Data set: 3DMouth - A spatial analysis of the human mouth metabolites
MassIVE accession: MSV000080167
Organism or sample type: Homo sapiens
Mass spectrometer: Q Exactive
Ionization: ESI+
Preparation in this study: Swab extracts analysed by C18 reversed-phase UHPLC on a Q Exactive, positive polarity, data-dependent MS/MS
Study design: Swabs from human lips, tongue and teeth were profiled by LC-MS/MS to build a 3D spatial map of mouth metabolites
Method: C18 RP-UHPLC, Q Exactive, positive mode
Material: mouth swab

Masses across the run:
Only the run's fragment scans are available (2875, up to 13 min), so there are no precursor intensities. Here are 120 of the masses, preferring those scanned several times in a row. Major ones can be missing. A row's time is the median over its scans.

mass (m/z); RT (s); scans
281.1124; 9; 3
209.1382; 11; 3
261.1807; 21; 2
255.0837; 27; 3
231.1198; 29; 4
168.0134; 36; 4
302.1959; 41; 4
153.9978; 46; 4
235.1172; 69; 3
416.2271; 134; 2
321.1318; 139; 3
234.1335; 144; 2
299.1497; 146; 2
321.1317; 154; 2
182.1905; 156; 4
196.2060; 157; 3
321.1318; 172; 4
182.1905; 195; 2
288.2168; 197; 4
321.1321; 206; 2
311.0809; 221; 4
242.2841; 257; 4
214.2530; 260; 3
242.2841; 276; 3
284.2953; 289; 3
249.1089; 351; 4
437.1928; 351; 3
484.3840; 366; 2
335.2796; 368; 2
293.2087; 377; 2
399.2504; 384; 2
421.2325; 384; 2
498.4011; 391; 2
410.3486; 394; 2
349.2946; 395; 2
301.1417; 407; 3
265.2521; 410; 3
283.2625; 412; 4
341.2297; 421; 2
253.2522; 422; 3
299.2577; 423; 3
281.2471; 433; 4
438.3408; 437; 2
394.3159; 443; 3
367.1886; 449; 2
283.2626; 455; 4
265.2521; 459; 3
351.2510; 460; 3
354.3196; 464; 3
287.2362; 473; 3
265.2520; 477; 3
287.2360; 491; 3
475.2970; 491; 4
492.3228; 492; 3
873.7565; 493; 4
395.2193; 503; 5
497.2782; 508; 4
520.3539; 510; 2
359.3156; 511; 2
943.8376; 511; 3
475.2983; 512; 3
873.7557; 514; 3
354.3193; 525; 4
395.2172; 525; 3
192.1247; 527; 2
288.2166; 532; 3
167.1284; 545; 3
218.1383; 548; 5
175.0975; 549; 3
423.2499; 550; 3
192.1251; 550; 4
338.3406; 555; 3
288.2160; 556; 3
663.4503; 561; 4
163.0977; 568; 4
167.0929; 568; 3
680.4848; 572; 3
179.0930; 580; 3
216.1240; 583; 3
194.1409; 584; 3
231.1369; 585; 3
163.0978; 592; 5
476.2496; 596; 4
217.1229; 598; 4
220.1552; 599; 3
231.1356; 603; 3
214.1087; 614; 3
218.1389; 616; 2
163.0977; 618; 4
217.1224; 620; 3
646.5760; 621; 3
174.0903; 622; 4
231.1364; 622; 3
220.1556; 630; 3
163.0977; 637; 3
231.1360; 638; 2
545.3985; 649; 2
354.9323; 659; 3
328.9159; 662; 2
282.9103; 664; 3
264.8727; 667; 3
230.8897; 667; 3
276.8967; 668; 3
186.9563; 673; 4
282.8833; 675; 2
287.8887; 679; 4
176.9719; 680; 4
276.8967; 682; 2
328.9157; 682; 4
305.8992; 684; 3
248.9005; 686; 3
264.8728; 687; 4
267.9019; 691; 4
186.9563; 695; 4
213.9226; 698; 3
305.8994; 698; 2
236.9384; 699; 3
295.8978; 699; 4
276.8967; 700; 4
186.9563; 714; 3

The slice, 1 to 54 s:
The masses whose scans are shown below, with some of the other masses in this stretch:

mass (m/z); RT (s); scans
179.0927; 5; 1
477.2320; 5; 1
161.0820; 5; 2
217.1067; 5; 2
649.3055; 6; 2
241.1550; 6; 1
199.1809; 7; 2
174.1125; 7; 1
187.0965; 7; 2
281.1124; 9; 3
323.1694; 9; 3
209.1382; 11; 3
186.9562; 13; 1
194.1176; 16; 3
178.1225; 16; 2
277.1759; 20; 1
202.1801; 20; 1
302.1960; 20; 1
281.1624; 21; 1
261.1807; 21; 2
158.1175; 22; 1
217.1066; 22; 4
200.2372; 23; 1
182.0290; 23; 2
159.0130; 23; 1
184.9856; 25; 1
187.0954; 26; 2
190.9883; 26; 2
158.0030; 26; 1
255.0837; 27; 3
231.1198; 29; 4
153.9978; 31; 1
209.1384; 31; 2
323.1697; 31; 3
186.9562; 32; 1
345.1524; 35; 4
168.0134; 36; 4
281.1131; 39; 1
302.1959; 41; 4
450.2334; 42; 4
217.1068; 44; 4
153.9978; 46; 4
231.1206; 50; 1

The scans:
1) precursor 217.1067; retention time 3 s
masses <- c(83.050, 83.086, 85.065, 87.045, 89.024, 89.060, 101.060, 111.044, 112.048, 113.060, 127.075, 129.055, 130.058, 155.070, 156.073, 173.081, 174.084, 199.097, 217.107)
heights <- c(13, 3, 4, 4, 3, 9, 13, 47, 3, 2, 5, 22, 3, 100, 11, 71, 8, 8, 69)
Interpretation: Ion formula C10H17O5+; adduct and structure open. (p = 0.99).
Assigned peaks:
  217.107 = C10H17O5+ (precursor)
  199.097 = C10H15O4+ (loss of H2O)
  173.081 = C8H13O4+ (loss of C2H4O)
  155.070 = C8H11O3+ (loss of C2H6O2)
  129.055 = C6H9O3+ (loss of C4H8O2)
  127.075 = C7H11O2+ (loss of C3H6O3)
  111.044 = C6H7O2+
  101.060 = C5H9O2+
  89.060 = C4H9O2+
  83.050 = C5H7O+

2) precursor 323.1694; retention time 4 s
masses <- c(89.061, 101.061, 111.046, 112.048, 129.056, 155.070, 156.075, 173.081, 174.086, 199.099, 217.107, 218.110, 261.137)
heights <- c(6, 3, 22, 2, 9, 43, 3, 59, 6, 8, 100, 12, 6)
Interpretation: Ion formula C14H27O8+; adduct and structure open. (p = 0.98).
Assigned peaks:
  217.107 = C10H17O5+
  173.081 = C8H13O4+
  155.070 = C8H11O3+
  129.056 = C6H9O3+
  111.046 = C6H7O2+
  89.061 = C4H9O2+

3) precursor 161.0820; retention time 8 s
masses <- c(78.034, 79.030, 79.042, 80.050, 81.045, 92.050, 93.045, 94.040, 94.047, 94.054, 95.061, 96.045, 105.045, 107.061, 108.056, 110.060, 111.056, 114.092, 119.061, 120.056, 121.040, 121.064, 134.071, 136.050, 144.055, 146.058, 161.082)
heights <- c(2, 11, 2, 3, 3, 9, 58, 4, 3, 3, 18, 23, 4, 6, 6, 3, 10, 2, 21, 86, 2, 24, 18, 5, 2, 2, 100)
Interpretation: Ion formula C8H9N4+; adduct and structure open. (p = 1.00).
Assigned peaks:
  161.082 = C8H9N4+ (precursor)
  134.071 = C7H8N3+ (loss of HCN)
  120.056 = C6H6N3+ (loss of C2H3N)
  119.061 = C7H7N2+ (loss of CH2N2)
  108.056 = C5H6N3+ (loss of C3H3N)
  107.061 = C6H7N2+ (loss of C2H2N2)
  105.045 = C6H5N2+ (loss of C2H4N2)
  95.061 = C5H7N2+ (loss of C3H2N2)
  94.040 = C4H4N3+ (loss of C4H5N)
  93.045 = C5H5N2+ (loss of C3H4N2)
  92.050 = C6H6N+ (loss of C2H3N3)
  79.030 = C4H3N2+ (loss of C4H6N2)

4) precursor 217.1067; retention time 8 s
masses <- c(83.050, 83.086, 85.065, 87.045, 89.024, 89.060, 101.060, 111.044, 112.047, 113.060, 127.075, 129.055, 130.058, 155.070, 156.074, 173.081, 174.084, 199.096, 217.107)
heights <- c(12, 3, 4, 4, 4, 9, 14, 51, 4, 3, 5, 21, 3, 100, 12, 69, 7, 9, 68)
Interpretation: Ion formula C10H17O5+; adduct and structure open. (p = 0.99).
Assigned peaks:
  217.107 = C10H17O5+ (precursor)
  199.096 = C10H15O4+ (loss of H2O)
  173.081 = C8H13O4+ (loss of C2H4O)
  155.070 = C8H11O3+ (loss of C2H6O2)
  129.055 = C6H9O3+ (loss of C4H8O2)
  127.075 = C7H11O2+ (loss of C3H6O3)
  111.044 = C6H7O2+
  101.060 = C5H9O2+
  89.060 = C4H9O2+
  87.045 = C4H7O2+
  85.065 = C5H9O+
  83.050 = C5H7O+

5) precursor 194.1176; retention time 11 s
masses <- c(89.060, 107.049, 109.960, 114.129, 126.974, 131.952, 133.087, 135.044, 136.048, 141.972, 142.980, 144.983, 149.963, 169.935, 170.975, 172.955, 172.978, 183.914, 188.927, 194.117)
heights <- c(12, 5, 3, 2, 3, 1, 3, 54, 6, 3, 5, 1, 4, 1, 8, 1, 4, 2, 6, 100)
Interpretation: Ion formula C11H16NO2+; adduct and structure open. (p = 0.99).
Assigned peaks:
  194.117 = C11H16NO2+ (precursor)
  135.044 = C8H7O2+ (loss of C3H9N)
  107.049 = C7H7O+ (loss of C4H9NO)

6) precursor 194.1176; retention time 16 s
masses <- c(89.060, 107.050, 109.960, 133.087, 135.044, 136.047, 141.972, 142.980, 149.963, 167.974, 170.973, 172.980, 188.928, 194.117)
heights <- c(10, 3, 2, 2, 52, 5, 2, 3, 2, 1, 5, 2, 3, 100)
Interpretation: Ion formula C11H16NO2+; adduct and structure open. (p = 0.99).
Assigned peaks:
  194.117 = C11H16NO2+ (precursor)
  135.044 = C8H7O2+ (loss of C3H9N)
  107.050 = C7H7O+ (loss of C4H9NO)

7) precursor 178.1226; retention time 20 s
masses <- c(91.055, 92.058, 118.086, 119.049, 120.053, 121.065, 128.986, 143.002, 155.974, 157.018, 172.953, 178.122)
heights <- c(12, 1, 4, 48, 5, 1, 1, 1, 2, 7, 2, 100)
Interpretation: Ion formula C11H16NO+; adduct and structure open. (p = 1.00).
Assigned peaks:
  178.122 = C11H16NO+ (precursor)
  119.049 = C8H7O+ (loss of C3H9N)
  91.055 = C7H7+ (loss of C4H9NO)

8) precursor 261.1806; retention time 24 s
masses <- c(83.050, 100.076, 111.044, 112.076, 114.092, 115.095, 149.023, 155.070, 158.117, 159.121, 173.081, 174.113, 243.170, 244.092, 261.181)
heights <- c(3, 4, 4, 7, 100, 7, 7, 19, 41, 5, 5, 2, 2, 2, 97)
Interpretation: Likely formula C12H24N2O4 ([M+H]+, ion C12H25N2O4+). (p = 0.97).
Assigned peaks:
  261.181 = C12H25N2O4+ (precursor)
  173.081 = C8H13O4+ (loss of C4H12N2)
  158.117 = C8H16NO2+
  114.092 = C6H12NO+
  112.076 = C6H10NO+
  100.076 = C5H10NO+
Candidates for C12H24N2O4 [M+H]+, with the chance of each:
  [O-][N+]1(CCOCCN2CCOCC2)CCOCC1 (in silico), p=0.12
  none of these, p=0.88

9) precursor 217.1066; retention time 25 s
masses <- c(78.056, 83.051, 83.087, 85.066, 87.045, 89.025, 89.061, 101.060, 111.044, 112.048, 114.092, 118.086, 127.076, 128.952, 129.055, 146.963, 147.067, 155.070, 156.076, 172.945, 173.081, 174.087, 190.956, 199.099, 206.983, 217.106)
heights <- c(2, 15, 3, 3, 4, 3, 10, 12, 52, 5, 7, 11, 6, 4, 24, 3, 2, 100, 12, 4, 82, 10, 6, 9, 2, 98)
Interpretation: Ion formula C10H17O5+; adduct and structure open. (p = 0.99).
Assigned peaks:
  217.106 = C10H17O5+ (precursor)
  173.081 = C8H13O4+ (loss of C2H4O)
  155.070 = C8H11O3+ (loss of C2H6O2)
  129.055 = C6H9O3+ (loss of C4H8O2)
  127.076 = C7H11O2+ (loss of C3H6O3)
  111.044 = C6H7O2+
  101.060 = C5H9O2+
  89.061 = C4H9O2+
  83.051 = C5H7O+

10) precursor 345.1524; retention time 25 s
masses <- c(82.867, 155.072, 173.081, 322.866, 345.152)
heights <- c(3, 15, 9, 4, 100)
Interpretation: Ion formula C14H26NaO8+; adduct and structure open. This ion alone may not settle the call. (p = 0.94).
Assigned peaks:
  345.152 = C14H26NaO8+ (precursor)
  173.081 = C8H13O4+
  155.072 = C8H11O3+

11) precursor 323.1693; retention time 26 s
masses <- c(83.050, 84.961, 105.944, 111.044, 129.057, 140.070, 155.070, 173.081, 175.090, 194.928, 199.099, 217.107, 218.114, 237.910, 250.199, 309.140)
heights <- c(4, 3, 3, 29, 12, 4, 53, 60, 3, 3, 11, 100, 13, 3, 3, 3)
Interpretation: Ion formula C14H27O8+; adduct and structure open. (p = 0.98).
Assigned peaks:
  217.107 = C10H17O5+
  173.081 = C8H13O4+
  155.070 = C8H11O3+
  129.057 = C6H9O3+
  111.044 = C6H7O2+

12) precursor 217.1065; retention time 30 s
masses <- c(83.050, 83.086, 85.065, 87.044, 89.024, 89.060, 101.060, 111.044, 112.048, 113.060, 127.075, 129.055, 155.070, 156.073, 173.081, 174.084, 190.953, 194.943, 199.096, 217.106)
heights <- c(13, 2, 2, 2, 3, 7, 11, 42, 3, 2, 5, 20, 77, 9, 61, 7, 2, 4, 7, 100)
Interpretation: Ion formula C10H17O5+; adduct and structure open. (p = 0.99).
Assigned peaks:
  217.106 = C10H17O5+ (precursor)
  199.096 = C10H15O4+ (loss of H2O)
  173.081 = C8H13O4+ (loss of C2H4O)
  155.070 = C8H11O3+ (loss of C2H6O2)
  129.055 = C6H9O3+ (loss of C4H8O2)
  127.075 = C7H11O2+ (loss of C3H6O3)
  111.044 = C6H7O2+
  101.060 = C5H9O2+
  89.060 = C4H9O2+
  83.050 = C5H7O+

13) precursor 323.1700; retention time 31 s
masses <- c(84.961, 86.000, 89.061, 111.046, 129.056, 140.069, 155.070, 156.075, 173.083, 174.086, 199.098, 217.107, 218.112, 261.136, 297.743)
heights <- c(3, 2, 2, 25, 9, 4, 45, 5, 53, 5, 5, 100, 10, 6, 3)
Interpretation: Ion formula C14H27O8+; adduct and structure open. (p = 0.98). Likely class: Fatty Acyls.
Assigned peaks:
  261.136 = C12H21O6+ (loss of C2H6O2)
  217.107 = C10H17O5+
  155.070 = C8H11O3+
  129.056 = C6H9O3+
  111.046 = C6H7O2+

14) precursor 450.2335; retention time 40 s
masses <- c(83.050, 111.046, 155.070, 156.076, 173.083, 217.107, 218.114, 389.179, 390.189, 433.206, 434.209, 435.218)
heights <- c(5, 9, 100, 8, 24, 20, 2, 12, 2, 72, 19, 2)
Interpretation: Ion formula C20H36NO10+; adduct and structure open. (p = 0.99). Likely class: Carboxylic acids and derivatives.
Assigned peaks:
  433.206 = C20H33O10+ (loss of NH3)
  389.179 = C18H29O9+ (loss of C2H7NO)
  217.107 = C10H17O5+
  155.070 = C8H11O3+
  111.046 = C6H7O2+
  83.050 = C5H7O+

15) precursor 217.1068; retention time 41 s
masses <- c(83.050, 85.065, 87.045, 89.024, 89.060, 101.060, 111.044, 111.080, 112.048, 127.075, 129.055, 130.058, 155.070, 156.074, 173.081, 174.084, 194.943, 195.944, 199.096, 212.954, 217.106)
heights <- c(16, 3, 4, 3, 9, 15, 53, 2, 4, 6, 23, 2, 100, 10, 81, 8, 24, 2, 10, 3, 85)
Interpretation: Ion formula C10H17O5+; adduct and structure open. (p = 0.99).
Assigned peaks:
  217.106 = C10H17O5+ (precursor)
  199.096 = C10H15O4+ (loss of H2O)
  173.081 = C8H13O4+ (loss of C2H4O)
  155.070 = C8H11O3+ (loss of C2H6O2)
  129.055 = C6H9O3+ (loss of C4H8O2)
  127.075 = C7H11O2+ (loss of C3H6O3)
  111.044 = C6H7O2+
  101.060 = C5H9O2+
  89.060 = C4H9O2+
  83.050 = C5H7O+

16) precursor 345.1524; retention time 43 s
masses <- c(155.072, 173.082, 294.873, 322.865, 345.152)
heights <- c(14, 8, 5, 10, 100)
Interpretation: Ion formula C14H26NaO8+; adduct and structure open. (p = 0.97). Likely class: Fatty Acyls. This ion alone may not settle the call.
Assigned peaks:
  345.152 = C14H26NaO8+ (precursor)
  173.082 = C8H13O4+
  155.072 = C8H11O3+

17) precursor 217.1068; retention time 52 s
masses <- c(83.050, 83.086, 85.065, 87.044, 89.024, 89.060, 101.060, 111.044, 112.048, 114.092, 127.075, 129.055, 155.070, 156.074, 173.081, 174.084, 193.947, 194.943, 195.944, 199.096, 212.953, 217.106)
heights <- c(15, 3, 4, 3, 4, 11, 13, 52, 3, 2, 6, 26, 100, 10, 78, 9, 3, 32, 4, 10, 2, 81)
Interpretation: Ion formula C10H17O5+; adduct and structure open. (p = 0.99).
Assigned peaks:
  217.106 = C10H17O5+ (precursor)
  199.096 = C10H15O4+ (loss of H2O)
  173.081 = C8H13O4+ (loss of C2H4O)
  155.070 = C8H11O3+ (loss of C2H6O2)
  129.055 = C6H9O3+ (loss of C4H8O2)
  127.075 = C7H11O2+ (loss of C3H6O3)
  111.044 = C6H7O2+
  101.060 = C5H9O2+
  89.060 = C4H9O2+
  83.050 = C5H7O+

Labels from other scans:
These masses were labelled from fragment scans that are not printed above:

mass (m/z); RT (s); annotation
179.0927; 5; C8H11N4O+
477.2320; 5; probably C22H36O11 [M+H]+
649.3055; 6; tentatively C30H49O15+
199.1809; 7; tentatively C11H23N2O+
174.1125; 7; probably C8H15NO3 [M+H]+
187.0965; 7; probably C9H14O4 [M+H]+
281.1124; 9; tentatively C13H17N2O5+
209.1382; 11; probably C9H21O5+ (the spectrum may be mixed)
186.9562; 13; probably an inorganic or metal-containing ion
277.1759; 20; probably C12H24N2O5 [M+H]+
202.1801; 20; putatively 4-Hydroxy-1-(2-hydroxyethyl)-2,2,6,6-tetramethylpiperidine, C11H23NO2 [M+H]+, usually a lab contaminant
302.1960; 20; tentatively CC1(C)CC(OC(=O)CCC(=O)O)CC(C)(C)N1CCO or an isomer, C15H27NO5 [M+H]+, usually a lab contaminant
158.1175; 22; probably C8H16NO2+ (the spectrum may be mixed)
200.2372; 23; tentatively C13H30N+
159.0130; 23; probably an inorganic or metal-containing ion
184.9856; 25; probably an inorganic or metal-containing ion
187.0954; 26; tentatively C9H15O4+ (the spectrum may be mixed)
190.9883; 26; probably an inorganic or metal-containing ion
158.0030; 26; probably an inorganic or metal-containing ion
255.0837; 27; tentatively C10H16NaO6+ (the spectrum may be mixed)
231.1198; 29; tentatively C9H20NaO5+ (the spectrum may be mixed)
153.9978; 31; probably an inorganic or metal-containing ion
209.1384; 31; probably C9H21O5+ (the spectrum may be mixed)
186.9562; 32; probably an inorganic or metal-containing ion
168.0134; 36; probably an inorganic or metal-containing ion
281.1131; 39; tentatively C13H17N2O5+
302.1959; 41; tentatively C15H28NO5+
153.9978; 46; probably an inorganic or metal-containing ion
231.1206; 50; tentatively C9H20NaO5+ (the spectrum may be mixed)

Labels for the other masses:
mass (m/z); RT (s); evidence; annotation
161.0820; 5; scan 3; C8H9N4+
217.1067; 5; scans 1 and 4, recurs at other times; C10H17O5+ (perhaps background, or a peak's tail)
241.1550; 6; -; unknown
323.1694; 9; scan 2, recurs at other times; C14H27O8+ (perhaps background, or a peak's tail)
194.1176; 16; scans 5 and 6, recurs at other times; C11H16NO2+ (perhaps background, or a peak's tail)
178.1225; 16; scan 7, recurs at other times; C11H16NO+ (perhaps background, or a peak's tail)
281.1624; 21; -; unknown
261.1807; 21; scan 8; probably C12H24N2O4 [M+H]+
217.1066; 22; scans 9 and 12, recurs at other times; C10H17O5+ (perhaps background, or a peak's tail)
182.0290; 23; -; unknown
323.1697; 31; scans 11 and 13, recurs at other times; C14H27O8+ (perhaps background, or a peak's tail)
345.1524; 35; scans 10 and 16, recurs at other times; probably C14H26NaO8+ (perhaps background, or a peak's tail)
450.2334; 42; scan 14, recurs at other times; C20H36NO10+ (perhaps background, or a peak's tail)
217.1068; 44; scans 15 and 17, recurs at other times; C10H17O5+ (perhaps background, or a peak's tail)